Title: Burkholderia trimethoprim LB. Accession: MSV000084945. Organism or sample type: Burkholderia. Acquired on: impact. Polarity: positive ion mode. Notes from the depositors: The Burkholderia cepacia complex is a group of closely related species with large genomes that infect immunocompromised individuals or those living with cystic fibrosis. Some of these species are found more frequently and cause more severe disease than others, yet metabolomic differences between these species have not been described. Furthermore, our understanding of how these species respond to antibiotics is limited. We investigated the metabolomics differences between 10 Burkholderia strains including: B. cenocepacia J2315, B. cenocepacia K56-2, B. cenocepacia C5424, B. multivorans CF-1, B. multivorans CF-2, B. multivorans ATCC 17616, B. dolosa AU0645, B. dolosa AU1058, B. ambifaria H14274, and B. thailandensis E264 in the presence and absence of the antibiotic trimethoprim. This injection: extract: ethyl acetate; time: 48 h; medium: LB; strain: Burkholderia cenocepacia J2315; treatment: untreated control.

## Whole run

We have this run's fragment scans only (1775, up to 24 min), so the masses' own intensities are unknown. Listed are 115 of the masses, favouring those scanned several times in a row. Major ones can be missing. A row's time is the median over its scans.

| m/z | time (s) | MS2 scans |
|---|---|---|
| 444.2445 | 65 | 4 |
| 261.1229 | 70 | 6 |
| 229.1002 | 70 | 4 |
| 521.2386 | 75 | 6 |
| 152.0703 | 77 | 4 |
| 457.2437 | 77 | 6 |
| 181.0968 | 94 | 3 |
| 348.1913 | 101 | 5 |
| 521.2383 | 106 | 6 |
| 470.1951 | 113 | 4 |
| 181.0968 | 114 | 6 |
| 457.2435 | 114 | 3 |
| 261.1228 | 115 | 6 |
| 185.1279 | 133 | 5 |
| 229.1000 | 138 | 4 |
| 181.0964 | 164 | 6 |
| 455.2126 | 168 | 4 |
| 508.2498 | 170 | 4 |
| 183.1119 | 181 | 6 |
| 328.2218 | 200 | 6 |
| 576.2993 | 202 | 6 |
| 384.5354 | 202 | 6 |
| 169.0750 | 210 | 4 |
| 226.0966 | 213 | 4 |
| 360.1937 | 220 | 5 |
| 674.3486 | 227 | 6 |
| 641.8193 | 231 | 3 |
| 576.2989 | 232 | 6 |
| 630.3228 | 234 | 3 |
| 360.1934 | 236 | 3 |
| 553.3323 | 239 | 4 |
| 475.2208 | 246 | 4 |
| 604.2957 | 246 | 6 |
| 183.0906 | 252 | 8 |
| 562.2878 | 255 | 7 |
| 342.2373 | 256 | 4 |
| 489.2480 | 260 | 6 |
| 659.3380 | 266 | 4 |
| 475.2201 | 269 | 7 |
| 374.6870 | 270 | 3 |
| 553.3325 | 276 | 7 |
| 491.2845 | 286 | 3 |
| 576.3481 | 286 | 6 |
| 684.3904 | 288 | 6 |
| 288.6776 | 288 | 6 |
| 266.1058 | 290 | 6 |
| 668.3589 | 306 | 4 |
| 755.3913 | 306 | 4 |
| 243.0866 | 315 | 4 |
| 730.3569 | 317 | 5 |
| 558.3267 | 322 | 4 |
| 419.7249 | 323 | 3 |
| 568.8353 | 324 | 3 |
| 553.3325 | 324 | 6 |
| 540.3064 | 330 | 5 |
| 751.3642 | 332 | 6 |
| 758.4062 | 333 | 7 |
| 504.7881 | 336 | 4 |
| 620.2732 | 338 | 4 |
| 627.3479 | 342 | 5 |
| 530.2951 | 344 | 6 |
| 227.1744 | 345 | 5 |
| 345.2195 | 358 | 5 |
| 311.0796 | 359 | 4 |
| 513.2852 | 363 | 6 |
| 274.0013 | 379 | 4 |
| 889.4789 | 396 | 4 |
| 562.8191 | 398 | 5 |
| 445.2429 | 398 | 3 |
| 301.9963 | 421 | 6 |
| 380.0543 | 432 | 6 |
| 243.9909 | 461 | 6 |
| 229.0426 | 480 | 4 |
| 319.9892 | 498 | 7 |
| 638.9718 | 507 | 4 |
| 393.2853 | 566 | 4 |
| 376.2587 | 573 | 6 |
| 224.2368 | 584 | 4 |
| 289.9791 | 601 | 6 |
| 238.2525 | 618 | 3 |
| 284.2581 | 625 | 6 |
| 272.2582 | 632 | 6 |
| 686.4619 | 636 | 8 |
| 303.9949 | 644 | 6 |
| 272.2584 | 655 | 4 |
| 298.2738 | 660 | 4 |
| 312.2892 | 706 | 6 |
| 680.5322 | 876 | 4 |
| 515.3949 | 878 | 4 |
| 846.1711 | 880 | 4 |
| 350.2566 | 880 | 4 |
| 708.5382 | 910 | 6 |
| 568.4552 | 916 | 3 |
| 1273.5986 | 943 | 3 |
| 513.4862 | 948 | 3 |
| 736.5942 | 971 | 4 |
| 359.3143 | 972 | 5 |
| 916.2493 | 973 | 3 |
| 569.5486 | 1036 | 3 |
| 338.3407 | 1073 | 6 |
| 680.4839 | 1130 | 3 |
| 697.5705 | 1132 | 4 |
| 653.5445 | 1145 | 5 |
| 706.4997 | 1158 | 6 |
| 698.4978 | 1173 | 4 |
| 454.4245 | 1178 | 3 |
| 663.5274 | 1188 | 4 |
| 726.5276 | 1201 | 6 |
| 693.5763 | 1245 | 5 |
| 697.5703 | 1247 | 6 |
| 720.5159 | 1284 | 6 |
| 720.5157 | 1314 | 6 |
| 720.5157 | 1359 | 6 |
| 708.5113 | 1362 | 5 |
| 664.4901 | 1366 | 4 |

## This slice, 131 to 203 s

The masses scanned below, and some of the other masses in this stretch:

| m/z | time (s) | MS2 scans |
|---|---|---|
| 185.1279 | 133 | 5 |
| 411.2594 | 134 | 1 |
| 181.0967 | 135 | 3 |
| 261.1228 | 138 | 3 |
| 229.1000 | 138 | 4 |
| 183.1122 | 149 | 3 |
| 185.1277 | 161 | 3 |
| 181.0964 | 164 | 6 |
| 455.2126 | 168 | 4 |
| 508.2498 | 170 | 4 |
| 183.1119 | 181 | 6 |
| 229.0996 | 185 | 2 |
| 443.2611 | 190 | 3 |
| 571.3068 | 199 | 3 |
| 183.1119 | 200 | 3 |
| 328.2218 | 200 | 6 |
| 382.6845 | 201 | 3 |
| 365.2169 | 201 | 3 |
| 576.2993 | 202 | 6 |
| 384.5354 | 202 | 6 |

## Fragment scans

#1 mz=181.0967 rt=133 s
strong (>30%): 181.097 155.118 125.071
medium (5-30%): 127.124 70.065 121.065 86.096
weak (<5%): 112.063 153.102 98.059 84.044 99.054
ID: Ion formula C9H13N2O2+; adduct and structure open. Possibly formed in the source. (p = 0.99).
Peaks: 181.097 precursor | 153.102 C8H13N2O+ (loss of CO) | 125.071 C6H9N2O+ (loss of C3H4O) | 121.065 C8H9O+ (loss of CH4N2O) | 99.054 C4H7N2O+ (loss of C5H6O) | 98.059 C5H8NO+ (loss of C4H5NO) | 84.044 C4H6NO+ (loss of C5H7NO) | 70.065 C4H8N+

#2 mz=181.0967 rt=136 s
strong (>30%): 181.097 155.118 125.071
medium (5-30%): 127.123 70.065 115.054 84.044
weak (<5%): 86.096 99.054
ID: Ion formula C9H13N2O2+; adduct and structure open. Possibly formed in the source.

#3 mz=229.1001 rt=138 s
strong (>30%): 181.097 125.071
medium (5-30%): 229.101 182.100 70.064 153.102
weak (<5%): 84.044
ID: Tentatively cyclo(methionylpropyl), CSCCC1NC(=O)C2CCCN2C1=O or a related isomer (C10H16N2O2S, [M+H]+). (p = 0.60).
Peaks: 229.101 precursor | 181.097 C9H13N2O2+ (loss of CH4S) | 153.102 C8H13N2O+ (loss of C2H4OS) | 125.071 C6H9N2O+ | 84.044 C4H6NO+ | 70.064 C4H8N+

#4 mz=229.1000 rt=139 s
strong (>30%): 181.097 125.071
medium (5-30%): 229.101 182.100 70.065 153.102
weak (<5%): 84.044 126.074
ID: Tentatively cyclo(methionylpropyl), CSCCC1NC(=O)C2CCCN2C1=O or a related isomer (C10H16N2O2S, [M+H]+). (p = 0.60).
Peaks: 229.101 precursor | 181.097 C9H13N2O2+ (loss of CH4S) | 153.102 C8H13N2O+ (loss of C2H4OS) | 125.071 C6H9N2O+ | 70.065 C4H8N+

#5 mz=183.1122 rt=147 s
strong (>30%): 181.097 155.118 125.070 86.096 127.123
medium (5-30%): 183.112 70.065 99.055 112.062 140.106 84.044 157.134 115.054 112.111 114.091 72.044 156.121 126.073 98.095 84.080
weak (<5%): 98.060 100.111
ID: Ion C9H15N2O2+, likely [M+H]+ of C9H14N2O2; structure open. (p = 0.90).
Peaks: 183.112 precursor | 155.118 C8H15N2O+ (loss of CO) | 140.106 C8H14NO+ (loss of HNCO) | 127.123 C7H15N2+ (loss of C2O2) | 125.070 C6H9N2O+ (loss of C3H6O) | 114.091 C6H12NO+ (loss of C3H3NO) | 112.111 C7H14N+ (loss of C2HNO2) | 100.111 C6H14N+ (loss of C3HNO2) | 99.055 C4H7N2O+ (loss of C5H8O) | 98.095 C6H12N+ (loss of C3H3NO2) | 98.060 C5H8NO+ (loss of C4H7NO) | 86.096 C5H12N+ (loss of C4H3NO2) | 84.080 C5H10N+ (loss of C4H5NO2) | 84.044 C4H6NO+ (loss of C5H9NO) | 72.044 C3H6NO+ | 70.065 C4H8N+

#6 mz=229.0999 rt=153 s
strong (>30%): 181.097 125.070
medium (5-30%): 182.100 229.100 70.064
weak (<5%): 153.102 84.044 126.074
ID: Tentatively cyclo(methionylpropyl), CSCCC1NC(=O)C2CCCN2C1=O or a related isomer (C10H16N2O2S, [M+H]+). (p = 0.60).
Peaks: 229.100 precursor | 181.097 C9H13N2O2+ (loss of CH4S) | 153.102 C8H13N2O+ (loss of C2H4OS) | 125.070 C6H9N2O+ | 70.064 C4H8N+

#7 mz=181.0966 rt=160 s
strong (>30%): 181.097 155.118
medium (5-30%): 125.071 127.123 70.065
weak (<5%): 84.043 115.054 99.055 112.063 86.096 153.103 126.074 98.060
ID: Ion formula C9H13N2O2+; adduct and structure open.

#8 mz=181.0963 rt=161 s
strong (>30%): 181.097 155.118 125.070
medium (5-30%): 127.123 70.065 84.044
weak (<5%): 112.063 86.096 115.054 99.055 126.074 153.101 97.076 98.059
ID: Ion formula C9H13N2O2+; adduct and structure open. (p = 0.99).
Peaks: 181.097 precursor | 153.101 C8H13N2O+ (loss of CO) | 125.070 C6H9N2O+ (loss of C3H4O) | 99.055 C4H7N2O+ (loss of C5H6O) | 98.059 C5H8NO+ (loss of C4H5NO) | 97.076 C5H9N2+ (loss of C4H4O2) | 84.044 C4H6NO+ (loss of C5H7NO) | 70.065 C4H8N+

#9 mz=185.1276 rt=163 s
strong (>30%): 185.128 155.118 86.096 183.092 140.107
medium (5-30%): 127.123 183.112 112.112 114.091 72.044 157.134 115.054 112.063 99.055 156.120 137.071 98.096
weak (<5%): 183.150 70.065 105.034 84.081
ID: Ion C9H17N2O2+, likely [M+H]+ of C9H16N2O2; structure open. (p = 0.93).
Chance of each structure for C9H16N2O2 [M+H]+: 3-methyl-6-(2-methylpropyl)piperazine-2,5-dione, CC(C)CC1NC(=O)C(C)NC1=O (26%) | 3-[(2S)-Butan-2-yl]-6-methylpiperazine-2,5-dione, CCC(C)C1NC(=O)C(C)NC1=O (9%) | other (65%)
Peaks: 185.128 precursor | 157.134 C8H17N2O+ (loss of CO) | 155.118 C8H15N2O+ (loss of CH2O) | 140.107 C8H14NO+ (loss of CH3NO) | 137.071 C7H9N2O+ | 127.123 C7H15N2+ (loss of C2H2O2) | 114.091 C6H12NO+ (loss of C3H5NO) | 112.112 C7H14N+ (loss of C2H3NO2) | 99.055 C4H7N2O+ (loss of C5H10O) | 98.096 C6H12N+ (loss of C3H5NO2) | 86.096 C5H12N+ (loss of C4H5NO2) | 84.081 C5H10N+ | 72.044 C3H6NO+ | 70.065 C4H8N+

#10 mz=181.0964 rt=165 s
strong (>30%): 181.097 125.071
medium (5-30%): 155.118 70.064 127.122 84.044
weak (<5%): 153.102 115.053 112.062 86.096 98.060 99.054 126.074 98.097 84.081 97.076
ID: Ion formula C9H13N2O2+; adduct and structure open. (p = 0.99).
Peaks: 181.097 precursor | 153.102 C8H13N2O+ (loss of CO) | 125.071 C6H9N2O+ (loss of C3H4O) | 99.054 C4H7N2O+ (loss of C5H6O) | 98.097 C6H12N+ (loss of C3HNO2) | 98.060 C5H8NO+ (loss of C4H5NO) | 84.044 C4H6NO+ (loss of C5H7NO) | 70.064 C4H8N+

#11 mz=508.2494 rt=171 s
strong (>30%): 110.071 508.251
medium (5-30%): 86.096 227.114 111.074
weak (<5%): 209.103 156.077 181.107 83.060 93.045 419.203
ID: Ion formula C22H34N7O7+; adduct and structure open. (p = 0.96).
Peaks: 508.251 precursor | 227.114 C9H15N4O3+ | 209.103 C9H13N4O2+ | 110.071 C5H8N3+ | 86.096 C5H12N+

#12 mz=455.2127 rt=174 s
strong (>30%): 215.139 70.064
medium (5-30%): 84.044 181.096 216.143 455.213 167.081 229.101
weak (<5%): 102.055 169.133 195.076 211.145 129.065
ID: Ion formula C20H31N4O8+; adduct and structure open. (p = 0.96).
Peaks: 455.213 precursor | 215.139 C10H19N2O3+ | 195.076 C9H11N2O3+ | 181.096 C9H13N2O2+ | 169.133 C9H17N2O+ | 167.081 C8H11N2O2+ | 102.055 C4H8NO2+ | 84.044 C4H6NO+ | 70.064 C4H8N+

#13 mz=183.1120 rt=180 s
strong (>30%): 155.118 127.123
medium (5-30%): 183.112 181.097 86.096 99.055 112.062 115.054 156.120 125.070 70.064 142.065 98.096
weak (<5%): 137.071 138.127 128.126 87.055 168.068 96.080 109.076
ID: Ion C9H15N2O2+, likely [M+H]+ of C9H14N2O2; structure open. (p = 0.77).
Chance of each structure for C9H14N2O2 [M+H]+: Cyclo(dehydroala-Leu), C=C1NC(=O)C(CC(C)C)NC1=O (25%) | Brevibactin B, CC=C1NC(=O)C(C(C)C)NC1=O (4%) | other (71%)
Peaks: 183.112 precursor | 155.118 C8H15N2O+ (loss of CO) | 137.071 C7H9N2O+ (loss of C2H6O) | 127.123 C7H15N2+ (loss of C2O2) | 125.070 C6H9N2O+ (loss of C3H6O) | 99.055 C4H7N2O+ (loss of C5H8O) | 98.096 C6H12N+ (loss of C3H3NO2) | 86.096 C5H12N+ (loss of C4H3NO2) | 70.064 C4H8N+

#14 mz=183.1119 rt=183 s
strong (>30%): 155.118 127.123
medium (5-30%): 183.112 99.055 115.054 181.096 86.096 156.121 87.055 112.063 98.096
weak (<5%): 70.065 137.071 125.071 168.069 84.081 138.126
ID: Ion C9H15N2O2+, likely [M+H]+ of C9H14N2O2; structure open. (p = 0.78).
Chance of each structure for C9H14N2O2 [M+H]+: Cyclo(dehydroala-Leu), C=C1NC(=O)C(CC(C)C)NC1=O (25%) | Brevibactin B, CC=C1NC(=O)C(C(C)C)NC1=O (4%) | other (71%)
Peaks: 183.112 precursor | 155.118 C8H15N2O+ (loss of CO) | 137.071 C7H9N2O+ (loss of C2H6O) | 127.123 C7H15N2+ (loss of C2O2) | 125.071 C6H9N2O+ (loss of C3H6O) | 99.055 C4H7N2O+ (loss of C5H8O) | 98.096 C6H12N+ (loss of C3H3NO2) | 87.055 C3H7N2O+ (loss of C6H8O) | 86.096 C5H12N+ (loss of C4H3NO2) | 70.065 C4H8N+

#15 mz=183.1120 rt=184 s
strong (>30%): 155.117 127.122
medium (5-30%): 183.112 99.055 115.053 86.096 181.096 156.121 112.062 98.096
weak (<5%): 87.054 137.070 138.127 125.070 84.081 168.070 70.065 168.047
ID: Ion C9H15N2O2+, likely [M+H]+ of C9H14N2O2; structure open. (p = 0.78).
Chance of each structure for C9H14N2O2 [M+H]+: Cyclo(dehydroala-Leu), C=C1NC(=O)C(CC(C)C)NC1=O (25%) | Brevibactin B, CC=C1NC(=O)C(C(C)C)NC1=O (4%) | other (71%)
Peaks: 183.112 precursor | 155.117 C8H15N2O+ (loss of CO) | 137.070 C7H9N2O+ (loss of C2H6O) | 127.122 C7H15N2+ (loss of C2O2) | 125.070 C6H9N2O+ (loss of C3H6O) | 99.055 C4H7N2O+ (loss of C5H8O) | 98.096 C6H12N+ (loss of C3H3NO2) | 87.054 C3H7N2O+ (loss of C6H8O) | 86.096 C5H12N+ (loss of C4H3NO2)

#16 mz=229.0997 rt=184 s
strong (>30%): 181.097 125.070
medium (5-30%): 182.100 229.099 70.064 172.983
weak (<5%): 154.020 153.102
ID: Tentatively cyclo(methionylpropyl), CSCCC1NC(=O)C2CCCN2C1=O or a related isomer (C10H16N2O2S, [M+H]+). (p = 0.60).
Peaks: 229.099 precursor | 181.097 C9H13N2O2+ (loss of CH4S) | 153.102 C8H13N2O+ (loss of C2H4OS) | 125.070 C6H9N2O+ | 70.064 C4H8N+

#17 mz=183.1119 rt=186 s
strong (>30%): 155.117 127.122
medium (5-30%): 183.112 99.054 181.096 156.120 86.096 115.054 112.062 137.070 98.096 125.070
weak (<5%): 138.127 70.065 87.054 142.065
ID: Ion C9H15N2O2+, likely [M+H]+ of C9H14N2O2; structure open. (p = 0.78).
Chance of each structure for C9H14N2O2 [M+H]+: Cyclo(dehydroala-Leu), C=C1NC(=O)C(CC(C)C)NC1=O (25%) | Brevibactin B, CC=C1NC(=O)C(C(C)C)NC1=O (4%) | other (71%)
Peaks: 183.112 precursor | 155.117 C8H15N2O+ (loss of CO) | 137.070 C7H9N2O+ (loss of C2H6O) | 127.122 C7H15N2+ (loss of C2O2) | 125.070 C6H9N2O+ (loss of C3H6O) | 99.054 C4H7N2O+ (loss of C5H8O) | 98.096 C6H12N+ (loss of C3H3NO2) | 86.096 C5H12N+ (loss of C4H3NO2)

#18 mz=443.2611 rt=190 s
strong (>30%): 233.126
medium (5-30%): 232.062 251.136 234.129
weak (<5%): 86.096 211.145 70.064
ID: Ion formula C22H36N4NaO4+; adduct and structure open. (p = 0.97).
Peaks: 251.136 C11H20N2NaO3+ | 233.126 C11H18N2NaO2+ | 86.096 C5H12N+

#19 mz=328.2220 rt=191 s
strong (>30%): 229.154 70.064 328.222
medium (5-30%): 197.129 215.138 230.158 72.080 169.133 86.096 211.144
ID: Tentatively Diprotin B, CC(C)CC(NC(=O)C1CCCN1C(=O)C(N)C(C)C)C(=O)O or a related isomer (C16H29N3O4, [M+H]+). (p = 0.52).
Chance of each structure for C16H29N3O4 [M+H]+: Diprotin B, CC(C)CC(NC(=O)C1CCCN1C(=O)C(N)C(C)C)C(=O)O (30%) | CCC(C)C(NC(=O)C1CCCN1C(=O)C(N)C(C)C)C(=O)O (11%) | other (59%)
Peaks: 328.222 precursor | 229.154 C11H21N2O3+ (loss of C5H9NO) | 215.138 C10H19N2O3+ | 211.144 C11H19N2O2+ | 197.129 C10H17N2O2+ | 169.133 C9H17N2O+ | 86.096 C5H12N+ | 72.080 C4H10N+ | 70.064 C4H8N+

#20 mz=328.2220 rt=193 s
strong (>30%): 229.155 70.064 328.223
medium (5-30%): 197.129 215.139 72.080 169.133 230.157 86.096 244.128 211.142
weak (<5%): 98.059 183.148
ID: Tentatively Diprotin B, CC(C)CC(NC(=O)C1CCCN1C(=O)C(N)C(C)C)C(=O)O or a related isomer (C16H29N3O4, [M+H]+). (p = 0.52).
Chance of each structure for C16H29N3O4 [M+H]+: Diprotin B, CC(C)CC(NC(=O)C1CCCN1C(=O)C(N)C(C)C)C(=O)O (30%) | CCC(C)C(NC(=O)C1CCCN1C(=O)C(N)C(C)C)C(=O)O (11%) | other (59%)
Peaks: 328.223 precursor | 244.128 C10H18N3O4+ (loss of C6H12) | 229.155 C11H21N2O3+ (loss of C5H9NO) | 215.139 C10H19N2O3+ | 211.142 C11H19N2O2+ | 197.129 C10H17N2O2+ | 183.148 C10H19N2O+ | 169.133 C9H17N2O+ | 98.059 C5H8NO+ | 86.096 C5H12N+ | 72.080 C4H10N+ | 70.064 C4H8N+

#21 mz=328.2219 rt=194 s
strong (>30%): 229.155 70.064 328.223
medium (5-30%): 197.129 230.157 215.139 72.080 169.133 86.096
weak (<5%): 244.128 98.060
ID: Tentatively Diprotin B, CC(C)CC(NC(=O)C1CCCN1C(=O)C(N)C(C)C)C(=O)O or a related isomer (C16H29N3O4, [M+H]+). (p = 0.52).
Chance of each structure for C16H29N3O4 [M+H]+: Diprotin B, CC(C)CC(NC(=O)C1CCCN1C(=O)C(N)C(C)C)C(=O)O (30%) | CCC(C)C(NC(=O)C1CCCN1C(=O)C(N)C(C)C)C(=O)O (11%) | other (59%)
Peaks: 328.223 precursor | 244.128 C10H18N3O4+ (loss of C6H12) | 229.155 C11H21N2O3+ (loss of C5H9NO) | 215.139 C10H19N2O3+ | 197.129 C10H17N2O2+ | 169.133 C9H17N2O+ | 86.096 C5H12N+ | 72.080 C4H10N+ | 70.064 C4H8N+

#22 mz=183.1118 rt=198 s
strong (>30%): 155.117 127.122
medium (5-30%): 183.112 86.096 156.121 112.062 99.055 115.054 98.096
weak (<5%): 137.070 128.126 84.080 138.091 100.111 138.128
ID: Ion C9H15N2O2+, likely [M+H]+ of C9H14N2O2; structure open. (p = 0.78).
Chance of each structure for C9H14N2O2 [M+H]+: Cyclo(dehydroala-Leu), C=C1NC(=O)C(CC(C)C)NC1=O (25%) | Brevibactin B, CC=C1NC(=O)C(C(C)C)NC1=O (4%) | other (71%)
Peaks: 183.112 precursor | 155.117 C8H15N2O+ (loss of CO) | 127.122 C7H15N2+ (loss of C2O2) | 99.055 C4H7N2O+ (loss of C5H8O) | 98.096 C6H12N+ (loss of C3H3NO2) | 86.096 C5H12N+ (loss of C4H3NO2)

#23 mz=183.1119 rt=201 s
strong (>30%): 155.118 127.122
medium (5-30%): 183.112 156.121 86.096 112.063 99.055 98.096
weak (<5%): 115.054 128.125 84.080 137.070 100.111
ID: Ion C9H15N2O2+, likely [M+H]+ of C9H14N2O2; structure open. (p = 0.78).
Chance of each structure for C9H14N2O2 [M+H]+: Cyclo(dehydroala-Leu), C=C1NC(=O)C(CC(C)C)NC1=O (25%) | Brevibactin B, CC=C1NC(=O)C(C(C)C)NC1=O (4%) | other (71%)
Peaks: 183.112 precursor | 155.118 C8H15N2O+ (loss of CO) | 127.122 C7H15N2+ (loss of C2O2) | 99.055 C4H7N2O+ (loss of C5H8O) | 98.096 C6H12N+ (loss of C3H3NO2) | 86.096 C5H12N+ (loss of C4H3NO2)

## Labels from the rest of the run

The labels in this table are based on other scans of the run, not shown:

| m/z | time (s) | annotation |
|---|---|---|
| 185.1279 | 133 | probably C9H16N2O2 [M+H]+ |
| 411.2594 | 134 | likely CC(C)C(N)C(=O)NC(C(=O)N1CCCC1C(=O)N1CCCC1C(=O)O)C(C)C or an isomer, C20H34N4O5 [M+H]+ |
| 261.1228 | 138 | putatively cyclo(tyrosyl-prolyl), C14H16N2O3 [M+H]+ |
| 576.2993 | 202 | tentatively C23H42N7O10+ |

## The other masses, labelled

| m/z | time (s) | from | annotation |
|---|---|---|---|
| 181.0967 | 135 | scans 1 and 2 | C9H13N2O2+ |
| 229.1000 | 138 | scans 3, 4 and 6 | tentatively cyclo(methionylpropyl) or an isomer, C10H16N2O2S [M+H]+ |
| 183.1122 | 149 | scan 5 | probably C9H14N2O2 [M+H]+ |
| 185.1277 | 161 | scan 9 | probably C9H16N2O2 [M+H]+ |
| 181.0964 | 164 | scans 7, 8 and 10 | probably C9H13N2O2+ |
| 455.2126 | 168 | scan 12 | C20H31N4O8+ |
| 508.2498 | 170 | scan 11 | C22H34N7O7+ |
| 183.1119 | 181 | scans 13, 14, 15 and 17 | probably C9H14N2O2 [M+H]+ |
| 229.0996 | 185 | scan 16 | tentatively cyclo(methionylpropyl) or an isomer, C10H16N2O2S [M+H]+ |
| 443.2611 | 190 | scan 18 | C22H36N4NaO4+ |
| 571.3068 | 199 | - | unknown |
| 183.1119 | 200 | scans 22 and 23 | probably C9H14N2O2 [M+H]+ |
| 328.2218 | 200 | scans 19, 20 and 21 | tentatively Diprotin B or an isomer, C16H29N3O4 [M+H]+ |
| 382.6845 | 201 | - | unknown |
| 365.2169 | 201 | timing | probably [2M+H]+ of the molecule that gives 183.1119 (C9H14N2O2) |
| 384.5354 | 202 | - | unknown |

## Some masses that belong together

- At 200 s, 2 masses probably come from one molecule, C9H14N2O2: 183.1119 [M+H]+ and 365.2169 [2M+H]+.